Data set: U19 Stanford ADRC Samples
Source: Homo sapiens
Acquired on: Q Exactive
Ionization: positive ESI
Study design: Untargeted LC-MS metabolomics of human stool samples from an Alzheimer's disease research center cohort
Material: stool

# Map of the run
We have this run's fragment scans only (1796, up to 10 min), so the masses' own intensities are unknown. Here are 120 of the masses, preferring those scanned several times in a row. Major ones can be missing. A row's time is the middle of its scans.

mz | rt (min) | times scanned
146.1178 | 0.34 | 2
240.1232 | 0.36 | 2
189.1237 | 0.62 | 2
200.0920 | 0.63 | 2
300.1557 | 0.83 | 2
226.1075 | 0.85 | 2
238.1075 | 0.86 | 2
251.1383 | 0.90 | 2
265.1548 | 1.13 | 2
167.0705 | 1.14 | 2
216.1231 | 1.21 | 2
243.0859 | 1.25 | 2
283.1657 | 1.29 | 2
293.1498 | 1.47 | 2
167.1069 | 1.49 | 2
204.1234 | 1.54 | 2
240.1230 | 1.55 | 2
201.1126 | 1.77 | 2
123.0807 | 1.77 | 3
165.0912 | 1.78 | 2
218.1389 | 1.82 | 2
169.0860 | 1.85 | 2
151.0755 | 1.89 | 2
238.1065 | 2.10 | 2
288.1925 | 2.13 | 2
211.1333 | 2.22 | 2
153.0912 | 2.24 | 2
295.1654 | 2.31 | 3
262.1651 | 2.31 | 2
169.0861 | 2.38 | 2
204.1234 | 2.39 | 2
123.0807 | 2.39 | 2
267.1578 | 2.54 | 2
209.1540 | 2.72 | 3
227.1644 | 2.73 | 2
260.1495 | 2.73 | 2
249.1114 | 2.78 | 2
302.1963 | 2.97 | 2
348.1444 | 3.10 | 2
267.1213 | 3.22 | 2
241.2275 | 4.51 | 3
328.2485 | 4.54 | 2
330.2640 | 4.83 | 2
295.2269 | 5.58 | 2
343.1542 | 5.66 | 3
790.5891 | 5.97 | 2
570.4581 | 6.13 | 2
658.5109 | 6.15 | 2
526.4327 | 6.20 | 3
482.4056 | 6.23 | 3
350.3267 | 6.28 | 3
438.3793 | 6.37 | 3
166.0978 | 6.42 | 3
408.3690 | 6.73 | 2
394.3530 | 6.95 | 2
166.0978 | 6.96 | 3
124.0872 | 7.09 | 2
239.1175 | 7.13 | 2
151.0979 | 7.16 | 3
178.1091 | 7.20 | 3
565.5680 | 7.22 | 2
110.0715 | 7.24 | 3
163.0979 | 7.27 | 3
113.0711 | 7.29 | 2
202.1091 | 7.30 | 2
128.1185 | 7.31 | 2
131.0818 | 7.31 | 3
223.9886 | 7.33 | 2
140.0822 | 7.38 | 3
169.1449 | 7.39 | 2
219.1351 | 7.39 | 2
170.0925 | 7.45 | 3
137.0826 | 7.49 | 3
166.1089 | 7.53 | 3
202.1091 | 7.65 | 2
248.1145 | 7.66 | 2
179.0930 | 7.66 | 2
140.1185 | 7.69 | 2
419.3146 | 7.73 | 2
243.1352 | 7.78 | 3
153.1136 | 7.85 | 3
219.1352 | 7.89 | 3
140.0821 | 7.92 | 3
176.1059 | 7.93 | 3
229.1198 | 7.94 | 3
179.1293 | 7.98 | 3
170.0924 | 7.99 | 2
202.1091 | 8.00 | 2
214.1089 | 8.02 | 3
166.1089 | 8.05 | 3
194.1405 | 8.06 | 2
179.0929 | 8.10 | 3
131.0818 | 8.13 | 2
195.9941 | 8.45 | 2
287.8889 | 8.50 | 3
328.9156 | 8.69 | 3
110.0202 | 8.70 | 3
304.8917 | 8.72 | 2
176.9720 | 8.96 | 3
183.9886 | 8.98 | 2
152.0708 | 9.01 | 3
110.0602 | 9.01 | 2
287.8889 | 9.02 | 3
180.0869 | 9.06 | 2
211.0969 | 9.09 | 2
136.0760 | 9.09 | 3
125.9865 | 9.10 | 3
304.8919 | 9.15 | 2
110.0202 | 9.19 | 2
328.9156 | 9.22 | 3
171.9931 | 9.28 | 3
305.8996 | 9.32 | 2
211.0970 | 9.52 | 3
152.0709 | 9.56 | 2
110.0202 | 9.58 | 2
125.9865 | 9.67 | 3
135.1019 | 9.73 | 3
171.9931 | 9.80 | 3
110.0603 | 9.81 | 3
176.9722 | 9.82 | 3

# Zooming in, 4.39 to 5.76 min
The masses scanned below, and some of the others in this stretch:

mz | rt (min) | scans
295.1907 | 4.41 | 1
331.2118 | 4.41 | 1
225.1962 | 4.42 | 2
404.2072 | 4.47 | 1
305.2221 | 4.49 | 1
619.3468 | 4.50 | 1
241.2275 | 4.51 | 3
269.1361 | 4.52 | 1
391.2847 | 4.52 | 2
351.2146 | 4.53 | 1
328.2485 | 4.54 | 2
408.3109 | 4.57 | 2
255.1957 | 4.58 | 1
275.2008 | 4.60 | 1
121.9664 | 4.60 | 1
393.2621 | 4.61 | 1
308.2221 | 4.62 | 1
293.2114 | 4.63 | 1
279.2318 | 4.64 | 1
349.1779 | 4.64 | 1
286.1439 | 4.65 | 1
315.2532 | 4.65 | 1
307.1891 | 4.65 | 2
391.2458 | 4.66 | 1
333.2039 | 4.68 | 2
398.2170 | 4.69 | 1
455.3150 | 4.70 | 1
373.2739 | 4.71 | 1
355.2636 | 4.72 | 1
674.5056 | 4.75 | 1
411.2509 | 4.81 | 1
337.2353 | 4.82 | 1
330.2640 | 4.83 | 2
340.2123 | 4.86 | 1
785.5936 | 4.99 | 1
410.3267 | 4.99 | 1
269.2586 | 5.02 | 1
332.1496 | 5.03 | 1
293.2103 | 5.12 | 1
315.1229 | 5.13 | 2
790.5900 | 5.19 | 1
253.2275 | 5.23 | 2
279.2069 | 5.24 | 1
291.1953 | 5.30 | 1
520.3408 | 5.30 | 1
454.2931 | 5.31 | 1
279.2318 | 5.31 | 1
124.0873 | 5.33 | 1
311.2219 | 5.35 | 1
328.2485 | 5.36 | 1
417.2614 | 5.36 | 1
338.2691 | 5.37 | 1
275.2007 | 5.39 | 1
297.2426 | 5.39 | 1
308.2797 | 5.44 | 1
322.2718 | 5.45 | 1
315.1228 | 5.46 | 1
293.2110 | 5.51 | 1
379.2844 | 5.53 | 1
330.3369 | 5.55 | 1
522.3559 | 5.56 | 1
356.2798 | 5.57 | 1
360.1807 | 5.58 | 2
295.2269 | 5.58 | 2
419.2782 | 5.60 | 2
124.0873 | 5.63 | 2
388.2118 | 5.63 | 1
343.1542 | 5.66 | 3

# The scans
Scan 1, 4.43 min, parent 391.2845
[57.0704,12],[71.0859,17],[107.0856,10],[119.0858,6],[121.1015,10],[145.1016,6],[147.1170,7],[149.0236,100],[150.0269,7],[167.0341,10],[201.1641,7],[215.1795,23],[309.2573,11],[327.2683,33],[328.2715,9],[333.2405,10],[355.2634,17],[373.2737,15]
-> The ion is C24H39O4+.
Peak assignments: m/z 57.0704 C4H9+; m/z 71.0859 C5H11+; m/z 107.0856 C8H11+; m/z 119.0858 C9H11+; m/z 121.1015 C9H13+; m/z 145.1016 C11H13+; m/z 147.1170 C11H15+; m/z 149.0236 C8H5O3+; m/z 167.0341 C8H7O4+; m/z 201.1641 C15H21+; m/z 215.1795 C16H23+; m/z 309.2573 C23H33+; m/z 327.2683 C23H35O+ loss of CH2O2 + H2O; m/z 355.2634 C24H35O2+ loss of 2 H2O; m/z 373.2737 C24H37O3+ loss of H2O

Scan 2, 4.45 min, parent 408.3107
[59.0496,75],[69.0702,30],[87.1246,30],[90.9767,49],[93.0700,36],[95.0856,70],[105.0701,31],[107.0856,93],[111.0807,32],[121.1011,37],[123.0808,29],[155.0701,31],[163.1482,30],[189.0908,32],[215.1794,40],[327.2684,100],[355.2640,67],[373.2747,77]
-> C24H42NO4+; most likely C24H38O4 as [M+NH4]+. No structure assigned.
Peak assignments: m/z 59.0496 C3H7O+; m/z 69.0702 C5H9+; m/z 93.0700 C7H9+; m/z 95.0856 C7H11+; m/z 105.0701 C8H9+; m/z 107.0856 C8H11+; m/z 111.0807 C7H11O+; m/z 121.1011 C9H13+; m/z 123.0808 C8H11O+; m/z 155.0701 C8H11O3+; m/z 163.1482 C12H19+; m/z 189.0908 C12H13O2+; m/z 215.1794 C16H23+; m/z 327.2684 C23H35O+; m/z 355.2640 C24H35O2+ loss of 2 H2O + NH3; m/z 373.2747 C24H37O3+ loss of H2O + NH3

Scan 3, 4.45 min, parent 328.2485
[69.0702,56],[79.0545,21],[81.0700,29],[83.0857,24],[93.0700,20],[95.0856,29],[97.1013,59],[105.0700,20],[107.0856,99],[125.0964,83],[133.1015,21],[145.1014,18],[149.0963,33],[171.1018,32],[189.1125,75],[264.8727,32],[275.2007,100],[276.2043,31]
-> C18H34NO4+; most likely C18H30O4 as [M+NH4]+. No structure assigned.
Peak assignments: m/z 69.0702 C5H9+; m/z 79.0545 C6H7+; m/z 81.0700 C6H9+; m/z 83.0857 C6H11+; m/z 93.0700 C7H9+; m/z 95.0856 C7H11+; m/z 97.1013 C7H13+; m/z 105.0700 C8H9+; m/z 107.0856 C8H11+; m/z 125.0964 C8H13O+; m/z 133.1015 C10H13+; m/z 145.1014 C11H13+; m/z 149.0963 C10H13O+; m/z 171.1018 C9H15O3+; m/z 189.1125 C9H17O4+; m/z 275.2007 C18H27O2+ loss of 2 H2O + NH3

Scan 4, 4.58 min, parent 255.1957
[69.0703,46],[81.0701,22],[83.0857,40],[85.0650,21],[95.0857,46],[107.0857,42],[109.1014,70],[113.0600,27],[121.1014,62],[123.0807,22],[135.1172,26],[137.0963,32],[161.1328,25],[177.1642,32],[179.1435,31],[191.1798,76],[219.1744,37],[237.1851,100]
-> The ion is C15H27O3+.
Peak assignments: m/z 69.0703 C5H9+; m/z 81.0701 C6H9+; m/z 83.0857 C6H11+; m/z 85.0650 C5H9O+; m/z 95.0857 C7H11+; m/z 107.0857 C8H11+; m/z 109.1014 C8H13+; m/z 113.0600 C6H9O2+; m/z 121.1014 C9H13+; m/z 123.0807 C8H11O+; m/z 135.1172 C10H15+; m/z 137.0963 C9H13O+; m/z 161.1328 C12H17+; m/z 177.1642 C13H21+ loss of C2H6O3; m/z 179.1435 C12H19O+ loss of C3H8O2; m/z 191.1798 C14H23+ loss of CH2O2 + H2O; m/z 219.1744 C15H23O+ loss of 2 H2O; m/z 237.1851 C15H25O2+ loss of H2O

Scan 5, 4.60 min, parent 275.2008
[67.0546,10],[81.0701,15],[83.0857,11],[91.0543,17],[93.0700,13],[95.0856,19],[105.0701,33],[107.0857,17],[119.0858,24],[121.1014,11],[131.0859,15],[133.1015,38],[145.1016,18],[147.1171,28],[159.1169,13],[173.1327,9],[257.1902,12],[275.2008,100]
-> Comes out with scan 3, and the two masses fit one molecule, C18H30O4, as [M+NH4]+ there and [M+H-2H2O]+ here. That would make the ion C18H27O2+.
Peak assignments: m/z 67.0546 C5H7+; m/z 81.0701 C6H9+; m/z 83.0857 C6H11+; m/z 91.0543 C7H7+; m/z 93.0700 C7H9+; m/z 95.0856 C7H11+; m/z 105.0701 C8H9+; m/z 107.0857 C8H11+; m/z 119.0858 C9H11+; m/z 121.1014 C9H13+; m/z 131.0859 C10H11+; m/z 133.1015 C10H13+; m/z 145.1016 C11H13+; m/z 147.1171 C11H15+; m/z 159.1169 C12H15+; m/z 173.1327 C13H17+; m/z 257.1902 C18H25O+ loss of H2O; m/z 275.2008 C18H27O2+ precursor

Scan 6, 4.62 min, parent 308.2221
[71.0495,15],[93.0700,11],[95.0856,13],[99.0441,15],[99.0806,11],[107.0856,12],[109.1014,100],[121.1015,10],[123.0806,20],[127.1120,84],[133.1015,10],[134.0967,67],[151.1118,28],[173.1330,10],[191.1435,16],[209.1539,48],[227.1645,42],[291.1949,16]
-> The ion is C18H30NO3+.
Peak assignments: m/z 71.0495 C4H7O+; m/z 93.0700 C7H9+; m/z 95.0856 C7H11+; m/z 99.0441 C5H7O2+; m/z 99.0806 C6H11O+; m/z 107.0856 C8H11+; m/z 109.1014 C8H13+; m/z 121.1015 C9H13+; m/z 123.0806 C8H11O+; m/z 127.1120 C8H15O+; m/z 133.1015 C10H13+; m/z 134.0967 C9H12N+; m/z 151.1118 C10H15O+; m/z 173.1330 C13H17+; m/z 191.1435 C13H19O+; m/z 209.1539 C13H21O2+ loss of C5H9NO; m/z 227.1645 C13H23O3+ loss of C5H7N; m/z 291.1949 C18H27O3+ loss of NH3

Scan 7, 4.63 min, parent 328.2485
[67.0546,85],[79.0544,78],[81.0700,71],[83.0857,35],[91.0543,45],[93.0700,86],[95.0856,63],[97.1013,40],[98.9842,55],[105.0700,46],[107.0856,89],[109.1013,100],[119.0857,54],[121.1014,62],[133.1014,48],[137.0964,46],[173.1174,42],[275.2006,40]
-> C18H34NO4+; most likely C18H30O4 as [M+NH4]+. No structure assigned.
Peak assignments: m/z 67.0546 C5H7+; m/z 79.0544 C6H7+; m/z 81.0700 C6H9+; m/z 83.0857 C6H11+; m/z 91.0543 C7H7+; m/z 93.0700 C7H9+; m/z 95.0856 C7H11+; m/z 97.1013 C7H13+; m/z 105.0700 C8H9+; m/z 107.0856 C8H11+; m/z 109.1013 C8H13+; m/z 119.0857 C9H11+; m/z 121.1014 C9H13+; m/z 133.1014 C10H13+; m/z 137.0964 C9H13O+; m/z 173.1174 C9H17O3+; m/z 275.2006 C18H27O2+ loss of 2 H2O + NH3

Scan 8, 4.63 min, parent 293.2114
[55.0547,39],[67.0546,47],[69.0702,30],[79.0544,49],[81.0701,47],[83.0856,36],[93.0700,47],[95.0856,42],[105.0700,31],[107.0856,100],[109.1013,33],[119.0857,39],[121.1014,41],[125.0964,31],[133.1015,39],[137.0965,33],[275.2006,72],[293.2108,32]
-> The ion is C18H29O3+.
Peak assignments: m/z 55.0547 C4H7+; m/z 67.0546 C5H7+; m/z 69.0702 C5H9+; m/z 79.0544 C6H7+; m/z 81.0701 C6H9+; m/z 83.0856 C6H11+; m/z 93.0700 C7H9+; m/z 95.0856 C7H11+; m/z 105.0700 C8H9+; m/z 107.0856 C8H11+; m/z 109.1013 C8H13+; m/z 119.0857 C9H11+; m/z 121.1014 C9H13+; m/z 125.0964 C8H13O+; m/z 133.1015 C10H13+; m/z 137.0965 C9H13O+; m/z 275.2006 C18H27O2+ loss of H2O; m/z 293.2108 C18H29O3+ precursor

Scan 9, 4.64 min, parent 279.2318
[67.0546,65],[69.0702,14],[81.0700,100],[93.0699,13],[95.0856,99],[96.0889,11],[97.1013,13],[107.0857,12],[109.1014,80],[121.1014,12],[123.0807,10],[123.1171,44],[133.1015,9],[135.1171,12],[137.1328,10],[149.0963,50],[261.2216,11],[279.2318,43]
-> The ion is C18H31O2+.
Peak assignments: m/z 67.0546 C5H7+; m/z 69.0702 C5H9+; m/z 81.0700 C6H9+; m/z 93.0699 C7H9+; m/z 95.0856 C7H11+; m/z 97.1013 C7H13+; m/z 107.0857 C8H11+; m/z 109.1014 C8H13+; m/z 121.1014 C9H13+; m/z 123.0807 C8H11O+; m/z 123.1171 C9H15+; m/z 133.1015 C10H13+; m/z 135.1171 C10H15+; m/z 137.1328 C10H17+; m/z 149.0963 C10H13O+; m/z 261.2216 C18H29O+ loss of H2O; m/z 279.2318 C18H31O2+ precursor

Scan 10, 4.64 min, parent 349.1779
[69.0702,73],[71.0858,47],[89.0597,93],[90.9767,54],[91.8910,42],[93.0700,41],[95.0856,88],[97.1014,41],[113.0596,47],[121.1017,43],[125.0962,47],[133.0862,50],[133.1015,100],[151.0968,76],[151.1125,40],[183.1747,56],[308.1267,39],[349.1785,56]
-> C18H30KO4+; most likely C18H30O4 as [M+K]+. No structure assigned. Another ion of the same compound would help confirm this.
Peak assignments: m/z 69.0702 C5H9+; m/z 71.0858 C5H11+; m/z 93.0700 C7H9+; m/z 95.0856 C7H11+; m/z 97.1014 C7H13+; m/z 113.0596 C6H9O2+; m/z 121.1017 C9H13+; m/z 125.0962 C8H13O+; m/z 133.1015 C10H13+; m/z 151.0968 C6H15O4+; m/z 151.1125 C10H15O+; m/z 183.1747 C12H23O+; m/z 349.1785 C18H30KO4+ precursor

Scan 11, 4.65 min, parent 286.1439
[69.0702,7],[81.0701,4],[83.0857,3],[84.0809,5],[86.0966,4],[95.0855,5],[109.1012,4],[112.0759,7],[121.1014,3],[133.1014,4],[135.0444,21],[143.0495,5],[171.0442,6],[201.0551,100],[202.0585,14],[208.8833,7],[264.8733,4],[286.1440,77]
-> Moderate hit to Piperine, O=C(C=CC=Cc1ccc2c(c1)OCO2)N1CCCCC1; C17H19NO3 as [M+H]+. The formula is firmer than the structure.
Peak assignments: m/z 69.0702 C5H9+; m/z 84.0809 C5H10N+; m/z 86.0966 C5H12N+; m/z 112.0759 C6H10NO+; m/z 135.0444 C8H7O2+; m/z 143.0495 C10H7O+; m/z 171.0442 C11H7O2+; m/z 201.0551 C12H9O3+ loss of C5H11N; m/z 286.1440 C17H20NO3+ precursor

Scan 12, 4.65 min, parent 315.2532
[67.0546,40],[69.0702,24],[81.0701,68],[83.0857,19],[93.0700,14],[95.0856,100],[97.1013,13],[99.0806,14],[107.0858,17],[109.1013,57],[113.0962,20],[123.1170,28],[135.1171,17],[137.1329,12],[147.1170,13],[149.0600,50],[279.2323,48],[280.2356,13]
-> C18H35O4+; most likely C18H34O4 as [M+H]+. No structure assigned.
Candidates for C18H34O4 [M+H]+, with the chance of each: 18-hydroxy-(9,10)-epoxy-octadecanoate, O=C(O)CCCCCCCC1OC1CCCCCCCCO 0.10; other 0.90
Peak assignments: m/z 67.0546 C5H7+; m/z 69.0702 C5H9+; m/z 81.0701 C6H9+; m/z 83.0857 C6H11+; m/z 93.0700 C7H9+; m/z 95.0856 C7H11+; m/z 97.1013 C7H13+; m/z 99.0806 C6H11O+; m/z 107.0858 C8H11+; m/z 109.1013 C8H13+; m/z 113.0962 C7H13O+; m/z 123.1170 C9H15+; m/z 135.1171 C10H15+; m/z 137.1329 C10H17+; m/z 147.1170 C11H15+; m/z 279.2323 C18H31O2+ loss of 2 H2O

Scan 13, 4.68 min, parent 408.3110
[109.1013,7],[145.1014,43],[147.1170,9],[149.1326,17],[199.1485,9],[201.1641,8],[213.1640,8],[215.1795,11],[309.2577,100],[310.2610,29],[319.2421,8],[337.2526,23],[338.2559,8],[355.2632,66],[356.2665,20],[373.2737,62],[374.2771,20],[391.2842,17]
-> [M+NH4]+ of C24H38O4. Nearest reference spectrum 12-Ketolithocholic acid, CC(CCC(=O)O)C1CCC2C3CCC4CC(O)CCC4(C)C3CC(=O)C12C; the fit is partial, so an isomer is as likely.
Peak assignments: m/z 109.1013 C8H13+; m/z 145.1014 C11H13+; m/z 147.1170 C11H15+; m/z 149.1326 C11H17+; m/z 199.1485 C15H19+; m/z 201.1641 C15H21+; m/z 213.1640 C16H21+; m/z 215.1795 C16H23+; m/z 309.2577 C23H33+; m/z 337.2526 C24H33O+; m/z 355.2632 C24H35O2+ loss of 2 H2O + NH3; m/z 373.2737 C24H37O3+ loss of H2O + NH3; m/z 391.2842 C24H39O4+ loss of NH3

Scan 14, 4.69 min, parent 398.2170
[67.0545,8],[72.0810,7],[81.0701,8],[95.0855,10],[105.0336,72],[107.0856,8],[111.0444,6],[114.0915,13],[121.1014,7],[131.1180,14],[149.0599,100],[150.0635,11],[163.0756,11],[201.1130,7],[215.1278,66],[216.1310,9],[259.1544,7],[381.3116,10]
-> C20H32NO7+; most likely C20H28O7 as [M+NH4]+. No structure assigned.
Candidates for C20H28O7 [M+NH4]+, with the chance of each: O=C(O)CCCCCCCC(=O)OCCOCCOC(=O)c1ccccc1 (in silico) 0.12; C#CCOCCOCCOCCOCCOCCOC(=O)c1ccccc1 0.04; other 0.84
Peak assignments: m/z 67.0545 C5H7+; m/z 81.0701 C6H9+; m/z 95.0855 C7H11+; m/z 105.0336 C7H5O+; m/z 107.0856 C8H11+; m/z 111.0444 C6H7O2+; m/z 121.1014 C9H13+; m/z 149.0599 C9H9O2+; m/z 163.0756 C10H11O2+; m/z 201.1130 C10H17O4+; m/z 215.1278 C11H19O4+; m/z 259.1544 C13H23O5+

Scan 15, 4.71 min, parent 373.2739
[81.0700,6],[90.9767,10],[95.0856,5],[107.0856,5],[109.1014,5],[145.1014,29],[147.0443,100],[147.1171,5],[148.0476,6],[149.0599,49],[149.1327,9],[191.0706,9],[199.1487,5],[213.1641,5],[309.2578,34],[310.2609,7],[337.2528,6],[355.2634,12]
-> The ion is C24H37O3+.
Peak assignments: m/z 81.0700 C6H9+; m/z 95.0856 C7H11+; m/z 107.0856 C8H11+; m/z 109.1014 C8H13+; m/z 145.1014 C11H13+; m/z 147.0443 C9H7O2+; m/z 147.1171 C11H15+; m/z 149.0599 C9H9O2+; m/z 149.1327 C11H17+; m/z 191.0706 C11H11O3+; m/z 199.1487 C15H19+; m/z 213.1641 C16H21+; m/z 309.2578 C23H33+ loss of CH2O2 + H2O; m/z 337.2528 C24H33O+ loss of 2 H2O; m/z 355.2634 C24H35O2+ loss of H2O

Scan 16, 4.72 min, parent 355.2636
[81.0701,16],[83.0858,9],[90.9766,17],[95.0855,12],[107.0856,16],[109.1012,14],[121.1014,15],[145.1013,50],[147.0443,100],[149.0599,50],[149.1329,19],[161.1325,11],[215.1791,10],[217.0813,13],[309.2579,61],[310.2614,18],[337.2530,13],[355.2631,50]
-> The ion is C24H35O2+.
Peak assignments: m/z 81.0701 C6H9+; m/z 83.0858 C6H11+; m/z 95.0855 C7H11+; m/z 107.0856 C8H11+; m/z 109.1012 C8H13+; m/z 121.1014 C9H13+; m/z 145.1013 C11H13+; m/z 147.0443 C9H7O2+; m/z 149.0599 C9H9O2+; m/z 149.1329 C11H17+; m/z 161.1325 C12H17+; m/z 215.1791 C16H23+; m/z 309.2579 C23H33+ loss of CH2O2; m/z 337.2530 C24H33O+ loss of H2O; m/z 355.2631 C24H35O2+ precursor

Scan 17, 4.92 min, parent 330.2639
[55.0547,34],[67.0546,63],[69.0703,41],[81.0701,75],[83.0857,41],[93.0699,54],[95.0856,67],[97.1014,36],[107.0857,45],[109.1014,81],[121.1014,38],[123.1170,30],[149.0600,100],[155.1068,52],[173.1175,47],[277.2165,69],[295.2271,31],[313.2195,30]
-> C18H36NO4+; most likely C18H32O4 as [M+NH4]+. No structure assigned.
Peak assignments: m/z 55.0547 C4H7+; m/z 67.0546 C5H7+; m/z 69.0703 C5H9+; m/z 81.0701 C6H9+; m/z 83.0857 C6H11+; m/z 93.0699 C7H9+; m/z 95.0856 C7H11+; m/z 97.1014 C7H13+; m/z 107.0857 C8H11+; m/z 109.1014 C8H13+; m/z 121.1014 C9H13+; m/z 123.1170 C9H15+; m/z 149.0600 C9H9O2+; m/z 155.1068 C9H15O2+; m/z 173.1175 C9H17O3+; m/z 277.2165 C18H29O2+ loss of 2 H2O + NH3; m/z 295.2271 C18H31O3+ loss of H2O + NH3

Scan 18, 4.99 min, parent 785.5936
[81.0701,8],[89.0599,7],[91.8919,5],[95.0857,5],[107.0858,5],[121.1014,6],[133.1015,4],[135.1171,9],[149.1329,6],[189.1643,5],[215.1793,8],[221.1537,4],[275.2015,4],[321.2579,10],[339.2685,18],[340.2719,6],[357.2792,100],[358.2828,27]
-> The ion is C48H81O8+. A better scan would help confirm this.
Peak assignments: m/z 81.0701 C6H9+; m/z 95.0857 C7H11+; m/z 107.0858 C8H11+; m/z 121.1014 C9H13+; m/z 133.1015 C10H13+; m/z 135.1171 C10H15+; m/z 149.1329 C11H17+; m/z 189.1643 C14H21+; m/z 215.1793 C16H23+; m/z 221.1537 C14H21O2+; m/z 275.2015 C18H27O2+; m/z 321.2579 C24H33+; m/z 339.2685 C24H35O+; m/z 357.2792 C24H37O2+

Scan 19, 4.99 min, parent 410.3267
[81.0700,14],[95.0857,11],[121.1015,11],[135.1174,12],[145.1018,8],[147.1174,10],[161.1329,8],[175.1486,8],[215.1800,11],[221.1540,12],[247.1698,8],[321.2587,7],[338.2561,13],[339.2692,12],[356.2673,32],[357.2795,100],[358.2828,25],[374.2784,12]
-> Likely Deoxycholic acid, CC(CCC(=O)O)C1CCC2C3CCC4CC(O)CCC4(C)C3CC(O)C12C or a close isomer (C24H40O4, [M+NH4]+).
Candidates for C24H40O4 [M+NH4]+, with the chance of each: Deoxycholic acid, CC(CCC(=O)O)C1CCC2C3CCC4CC(O)CCC4(C)C3CC(O)C12C 0.40; Hyodeoxycholic acid, CC(CCC(=O)O)C1CCC2C3CC(O)C4CC(O)CCC4(C)C3CCC12C 0.08; ChenoDeoxyCholic acid, CC(CCC(=O)O)C1CCC2C3C(O)CC4CC(O)CCC4(C)C3CCC12C 0.08; CC(CCC(=O)O)C1CCC2C3CCC4CC(O)CCC4(C)C3C(O)CC12C 0.04; 11beta,12beta-Dihydroxy-5beta-cholan-24-oic Acid, CC(CCC(=O)O)C1CCC2C3CCC4CCCCC4(C)C3C(O)C(O)C12C 0.04; other 0.36
Peak assignments: m/z 81.0700 C6H9+; m/z 95.0857 C7H11+; m/z 121.1015 C9H13+; m/z 135.1174 C10H15+; m/z 145.1018 C11H13+; m/z 147.1174 C11H15+; m/z 161.1329 C12H17+; m/z 175.1486 C13H19+; m/z 215.1800 C16H23+; m/z 221.1540 C14H21O2+; m/z 321.2587 C24H33+; m/z 339.2692 C24H35O+; m/z 357.2795 C24H37O2+ loss of 2 H2O + NH3

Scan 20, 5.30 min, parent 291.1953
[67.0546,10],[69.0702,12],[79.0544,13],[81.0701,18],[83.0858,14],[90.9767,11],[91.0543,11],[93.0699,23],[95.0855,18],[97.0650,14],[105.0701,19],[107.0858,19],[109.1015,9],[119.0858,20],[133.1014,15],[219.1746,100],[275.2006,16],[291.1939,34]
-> The ion is C18H27O3+.
Peak assignments: m/z 67.0546 C5H7+; m/z 69.0702 C5H9+; m/z 79.0544 C6H7+; m/z 81.0701 C6H9+; m/z 83.0858 C6H11+; m/z 91.0543 C7H7+; m/z 93.0699 C7H9+; m/z 95.0855 C7H11+; m/z 97.0650 C6H9O+; m/z 105.0701 C8H9+; m/z 107.0858 C8H11+; m/z 109.1015 C8H13+; m/z 119.0858 C9H11+; m/z 133.1014 C10H13+; m/z 219.1746 C15H23O+ loss of C3H4O2; m/z 291.1939 C18H27O3+ precursor

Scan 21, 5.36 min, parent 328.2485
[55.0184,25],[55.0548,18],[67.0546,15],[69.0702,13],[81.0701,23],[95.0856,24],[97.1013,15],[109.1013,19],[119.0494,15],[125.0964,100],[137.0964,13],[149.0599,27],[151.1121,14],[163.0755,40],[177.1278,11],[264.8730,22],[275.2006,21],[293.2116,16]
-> C18H34NO4+; most likely C18H30O4 as [M+NH4]+. No structure assigned.
Peak assignments: m/z 55.0184 C3H3O+; m/z 55.0548 C4H7+; m/z 67.0546 C5H7+; m/z 69.0702 C5H9+; m/z 81.0701 C6H9+; m/z 95.0856 C7H11+; m/z 97.1013 C7H13+; m/z 109.1013 C8H13+; m/z 119.0494 C8H7O+; m/z 125.0964 C8H13O+; m/z 137.0964 C9H13O+; m/z 149.0599 C9H9O2+; m/z 151.1121 C10H15O+; m/z 163.0755 C10H11O2+; m/z 177.1278 C12H17O+; m/z 275.2006 C18H27O2+ loss of 2 H2O + NH3; m/z 293.2116 C18H29O3+ loss of H2O + NH3

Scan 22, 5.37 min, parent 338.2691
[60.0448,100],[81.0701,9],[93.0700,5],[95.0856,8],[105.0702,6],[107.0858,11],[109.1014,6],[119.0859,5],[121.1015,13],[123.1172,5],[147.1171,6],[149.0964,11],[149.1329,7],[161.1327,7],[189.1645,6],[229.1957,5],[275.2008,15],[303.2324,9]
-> The ion is C20H36NO3+.
Peak assignments: m/z 81.0701 C6H9+; m/z 93.0700 C7H9+; m/z 95.0856 C7H11+; m/z 105.0702 C8H9+; m/z 107.0858 C8H11+; m/z 109.1014 C8H13+; m/z 119.0859 C9H11+; m/z 121.1015 C9H13+; m/z 123.1172 C9H15+; m/z 147.1171 C11H15+; m/z 149.0964 C10H13O+; m/z 149.1329 C11H17+; m/z 161.1327 C12H17+; m/z 189.1645 C14H21+; m/z 229.1957 C17H25+; m/z 275.2008 C18H27O2+; m/z 303.2324 C20H31O2+ loss of H2O + NH3

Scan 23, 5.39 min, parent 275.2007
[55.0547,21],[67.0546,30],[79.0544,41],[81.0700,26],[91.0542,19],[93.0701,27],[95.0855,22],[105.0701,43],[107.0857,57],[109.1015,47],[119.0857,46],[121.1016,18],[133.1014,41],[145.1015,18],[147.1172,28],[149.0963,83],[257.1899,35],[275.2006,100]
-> Appears at about the same time as scan 21, and together they fit one molecule, C18H30O4, as [M+NH4]+ there and [M+H-2H2O]+ here. So this ion is probably C18H27O2+.
Peak assignments: m/z 55.0547 C4H7+; m/z 67.0546 C5H7+; m/z 79.0544 C6H7+; m/z 81.0700 C6H9+; m/z 91.0542 C7H7+; m/z 93.0701 C7H9+; m/z 95.0855 C7H11+; m/z 105.0701 C8H9+; m/z 107.0857 C8H11+; m/z 109.1015 C8H13+; m/z 119.0857 C9H11+; m/z 121.1016 C9H13+; m/z 133.1014 C10H13+; m/z 145.1015 C11H13+; m/z 147.1172 C11H15+; m/z 149.0963 C10H13O+; m/z 257.1899 C18H25O+ loss of H2O; m/z 275.2006 C18H27O2+ precursor

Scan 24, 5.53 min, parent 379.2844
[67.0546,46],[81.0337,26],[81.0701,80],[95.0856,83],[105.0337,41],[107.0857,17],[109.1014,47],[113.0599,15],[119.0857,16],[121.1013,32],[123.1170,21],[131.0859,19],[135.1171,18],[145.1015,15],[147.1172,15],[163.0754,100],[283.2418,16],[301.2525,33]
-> C23H39O4+; most likely C23H38O4 as [M+H]+. No structure assigned.
Candidates for C23H38O4 [M+H]+, with the chance of each: Persenone A, CCCCCC=CCC=CCCCCCC=CC(=O)CC(O)COC(C)=O 0.18; other 0.82
Peak assignments: m/z 67.0546 C5H7+; m/z 81.0337 C5H5O+; m/z 81.0701 C6H9+; m/z 95.0856 C7H11+; m/z 105.0337 C7H5O+; m/z 107.0857 C8H11+; m/z 109.1014 C8H13+; m/z 113.0599 C6H9O2+; m/z 119.0857 C9H11+; m/z 121.1013 C9H13+; m/z 123.1170 C9H15+; m/z 131.0859 C10H11+; m/z 135.1171 C10H15+; m/z 145.1015 C11H13+; m/z 147.1172 C11H15+; m/z 163.0754 C10H11O2+; m/z 283.2418 C21H31+; m/z 301.2525 C21H33O+ loss of C2H6O3

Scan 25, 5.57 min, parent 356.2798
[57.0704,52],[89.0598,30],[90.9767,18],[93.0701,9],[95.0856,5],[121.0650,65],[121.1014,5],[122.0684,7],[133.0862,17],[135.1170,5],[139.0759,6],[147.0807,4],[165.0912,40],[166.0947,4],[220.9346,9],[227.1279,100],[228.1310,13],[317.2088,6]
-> Likely CC(C)(C)CC(C)(C)c1ccc(OCCOCCOCCO)cc1 (C20H34O4, [M+NH4]+).
Candidates for C20H34O4 [M+NH4]+, with the chance of each: CC(C)(C)CC(C)(C)c1ccc(OCCOCCOCCO)cc1 0.70; other 0.30
Peak assignments: m/z 57.0704 C4H9+ (piece *C(C)(C)C); m/z 93.0701 C7H9+; m/z 95.0856 C7H11+; m/z 121.0650 C8H9O+; m/z 121.1014 C9H13+; m/z 135.1170 C10H15+; m/z 139.0759 C8H11O2+; m/z 147.0807 C10H11O+; m/z 165.0912 C10H13O2+; m/z 227.1279 C12H19O4+ (piece *c1ccc(OCCOCCOCCO)cc1)

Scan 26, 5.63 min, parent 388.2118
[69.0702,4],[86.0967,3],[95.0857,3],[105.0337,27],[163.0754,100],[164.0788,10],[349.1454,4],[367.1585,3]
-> The ion is C22H30NO5+.
Peak assignments: m/z 69.0702 C5H9+; m/z 105.0337 C7H5O+; m/z 163.0754 C10H11O2+

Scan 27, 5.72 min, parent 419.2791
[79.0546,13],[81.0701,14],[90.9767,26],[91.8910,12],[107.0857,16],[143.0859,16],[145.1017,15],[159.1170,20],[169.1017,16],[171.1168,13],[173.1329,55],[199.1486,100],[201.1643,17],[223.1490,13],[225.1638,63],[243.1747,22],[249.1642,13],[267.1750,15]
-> [M+H]+ of C25H38O5. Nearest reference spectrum Simvastatin, CCC(C)(C)C(=O)OC1CC(C)C=C2C=CC(C)C(CCC3CC(O)CC(=O)O3)C21; the fit is partial, so an isomer is as likely.
Peak assignments: m/z 79.0546 C6H7+; m/z 81.0701 C6H9+; m/z 107.0857 C8H11+; m/z 143.0859 C11H11+; m/z 145.1017 C11H13+; m/z 159.1170 C12H15+; m/z 169.1017 C13H13+; m/z 171.1168 C13H15+; m/z 173.1329 C13H17+; m/z 199.1486 C15H19+; m/z 201.1643 C15H21+; m/z 223.1490 C17H19+; m/z 225.1638 C17H21+; m/z 243.1747 C17H23O+

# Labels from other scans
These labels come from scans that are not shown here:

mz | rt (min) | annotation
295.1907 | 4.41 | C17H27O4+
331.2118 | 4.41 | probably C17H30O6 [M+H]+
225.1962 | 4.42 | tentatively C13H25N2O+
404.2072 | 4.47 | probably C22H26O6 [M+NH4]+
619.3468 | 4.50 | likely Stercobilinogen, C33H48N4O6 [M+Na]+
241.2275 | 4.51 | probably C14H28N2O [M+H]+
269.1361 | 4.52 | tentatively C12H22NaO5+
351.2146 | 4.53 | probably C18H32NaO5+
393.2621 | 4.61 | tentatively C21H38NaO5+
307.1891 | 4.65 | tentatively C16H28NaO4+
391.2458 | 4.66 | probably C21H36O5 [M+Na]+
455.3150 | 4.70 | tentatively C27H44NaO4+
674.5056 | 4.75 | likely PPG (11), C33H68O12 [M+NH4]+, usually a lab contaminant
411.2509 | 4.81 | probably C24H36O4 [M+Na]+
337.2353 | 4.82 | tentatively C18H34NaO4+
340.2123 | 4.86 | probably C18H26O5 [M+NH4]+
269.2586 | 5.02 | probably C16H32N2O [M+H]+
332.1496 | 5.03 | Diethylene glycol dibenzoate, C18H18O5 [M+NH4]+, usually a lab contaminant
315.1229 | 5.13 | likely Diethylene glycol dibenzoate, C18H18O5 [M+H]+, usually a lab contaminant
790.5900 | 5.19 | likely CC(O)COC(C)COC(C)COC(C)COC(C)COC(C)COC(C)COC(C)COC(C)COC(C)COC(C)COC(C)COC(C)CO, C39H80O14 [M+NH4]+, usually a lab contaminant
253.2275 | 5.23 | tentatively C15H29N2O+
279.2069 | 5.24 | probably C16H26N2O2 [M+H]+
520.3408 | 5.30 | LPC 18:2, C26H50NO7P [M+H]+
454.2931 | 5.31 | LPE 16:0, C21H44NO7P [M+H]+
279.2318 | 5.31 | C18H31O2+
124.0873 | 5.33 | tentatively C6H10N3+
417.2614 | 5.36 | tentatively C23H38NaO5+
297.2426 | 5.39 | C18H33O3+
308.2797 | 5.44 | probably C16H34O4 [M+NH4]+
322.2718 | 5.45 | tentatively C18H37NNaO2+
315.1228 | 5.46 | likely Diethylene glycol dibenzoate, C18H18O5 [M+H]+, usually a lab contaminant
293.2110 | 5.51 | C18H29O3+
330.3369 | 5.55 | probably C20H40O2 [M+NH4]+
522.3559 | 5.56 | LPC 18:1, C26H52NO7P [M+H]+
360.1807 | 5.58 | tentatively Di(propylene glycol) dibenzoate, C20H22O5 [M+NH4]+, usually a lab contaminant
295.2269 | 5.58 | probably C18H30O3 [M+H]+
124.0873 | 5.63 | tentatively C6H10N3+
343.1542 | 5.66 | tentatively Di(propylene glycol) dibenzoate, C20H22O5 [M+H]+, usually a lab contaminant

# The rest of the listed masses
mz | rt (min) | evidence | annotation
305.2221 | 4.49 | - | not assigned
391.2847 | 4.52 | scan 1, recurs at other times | C24H39O4+ (perhaps background, or a peak's tail)
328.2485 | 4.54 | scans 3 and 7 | probably C18H30O4 [M+NH4]+
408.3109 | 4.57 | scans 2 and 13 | tentatively 12-Ketolithocholic acid or an isomer, C24H38O4 [M+NH4]+
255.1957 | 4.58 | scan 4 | C15H27O3+
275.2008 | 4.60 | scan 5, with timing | probably [M+H-2H2O]+ of the molecule that gives 328.2485 (C18H30O4)
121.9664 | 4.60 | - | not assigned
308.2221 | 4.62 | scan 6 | C18H30NO3+
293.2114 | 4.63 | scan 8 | C18H29O3+
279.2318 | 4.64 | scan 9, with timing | probably [M+H-2H2O]+ of the molecule that gives 315.2532 (C18H34O4)
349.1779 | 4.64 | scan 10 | probably C18H30O4 [M+K]+
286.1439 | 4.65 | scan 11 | tentatively Piperine or an isomer, C17H19NO3 [M+H]+
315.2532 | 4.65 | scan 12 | probably C18H34O4 [M+H]+
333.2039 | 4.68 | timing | probably [M+Na]+ of the molecule that gives 349.1779 (C18H30O4)
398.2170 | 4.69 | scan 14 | probably C20H28O7 [M+NH4]+
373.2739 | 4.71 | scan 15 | C24H37O3+
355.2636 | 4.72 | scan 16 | C24H35O2+
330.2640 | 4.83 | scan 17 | probably C18H32O4 [M+NH4]+
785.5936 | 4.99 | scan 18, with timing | probably [2M+H]+ of the molecule that gives 410.3267 (likely Deoxycholic acid or an isomer)
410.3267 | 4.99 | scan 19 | likely Deoxycholic acid or an isomer, C24H40O4 [M+NH4]+
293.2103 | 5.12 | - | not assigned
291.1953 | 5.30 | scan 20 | C18H27O3+
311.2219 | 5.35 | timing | probably [M+H]+ of the molecule that gives 328.2485 (C18H30O4)
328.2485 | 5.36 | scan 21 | probably C18H30O4 [M+NH4]+
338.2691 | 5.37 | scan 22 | C20H36NO3+
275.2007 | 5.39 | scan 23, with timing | probably [M+H-2H2O]+ of the molecule that gives 328.2485 (C18H30O4)
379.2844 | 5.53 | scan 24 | probably C23H38O4 [M+H]+
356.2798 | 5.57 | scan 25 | likely CC(C)(C)CC(C)(C)c1ccc(OCCOCCOCCO)cc1, C20H34O4 [M+NH4]+, usually a lab contaminant
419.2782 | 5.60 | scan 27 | tentatively Simvastatin or an isomer, C25H38O5 [M+H]+
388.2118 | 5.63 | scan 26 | C22H30NO5+

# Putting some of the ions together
- At 4.54 min, 2 masses probably come from one molecule, C18H30O4: 328.2485 [M+NH4]+ and 275.2008 [M+H-2H2O]+.
- At 4.64 min, 2 masses probably come from one molecule, C18H30O4: 349.1779 [M+K]+ and 333.2039 [M+Na]+.
- At 4.65 min, 2 masses probably come from one molecule, C18H34O4: 315.2532 [M+H]+ and 279.2318 [M+H-2H2O]+.
- At 4.99 min, 2 masses probably come from one molecule, likely Deoxycholic acid or an isomer (C24H40O4): 410.3267 [M+NH4]+ and 785.5936 [2M+H]+.
- At 5.36 min, 3 masses probably come from one molecule, C18H30O4: 328.2485 [M+NH4]+, 311.2219 [M+H]+ and 275.2007 [M+H-2H2O]+.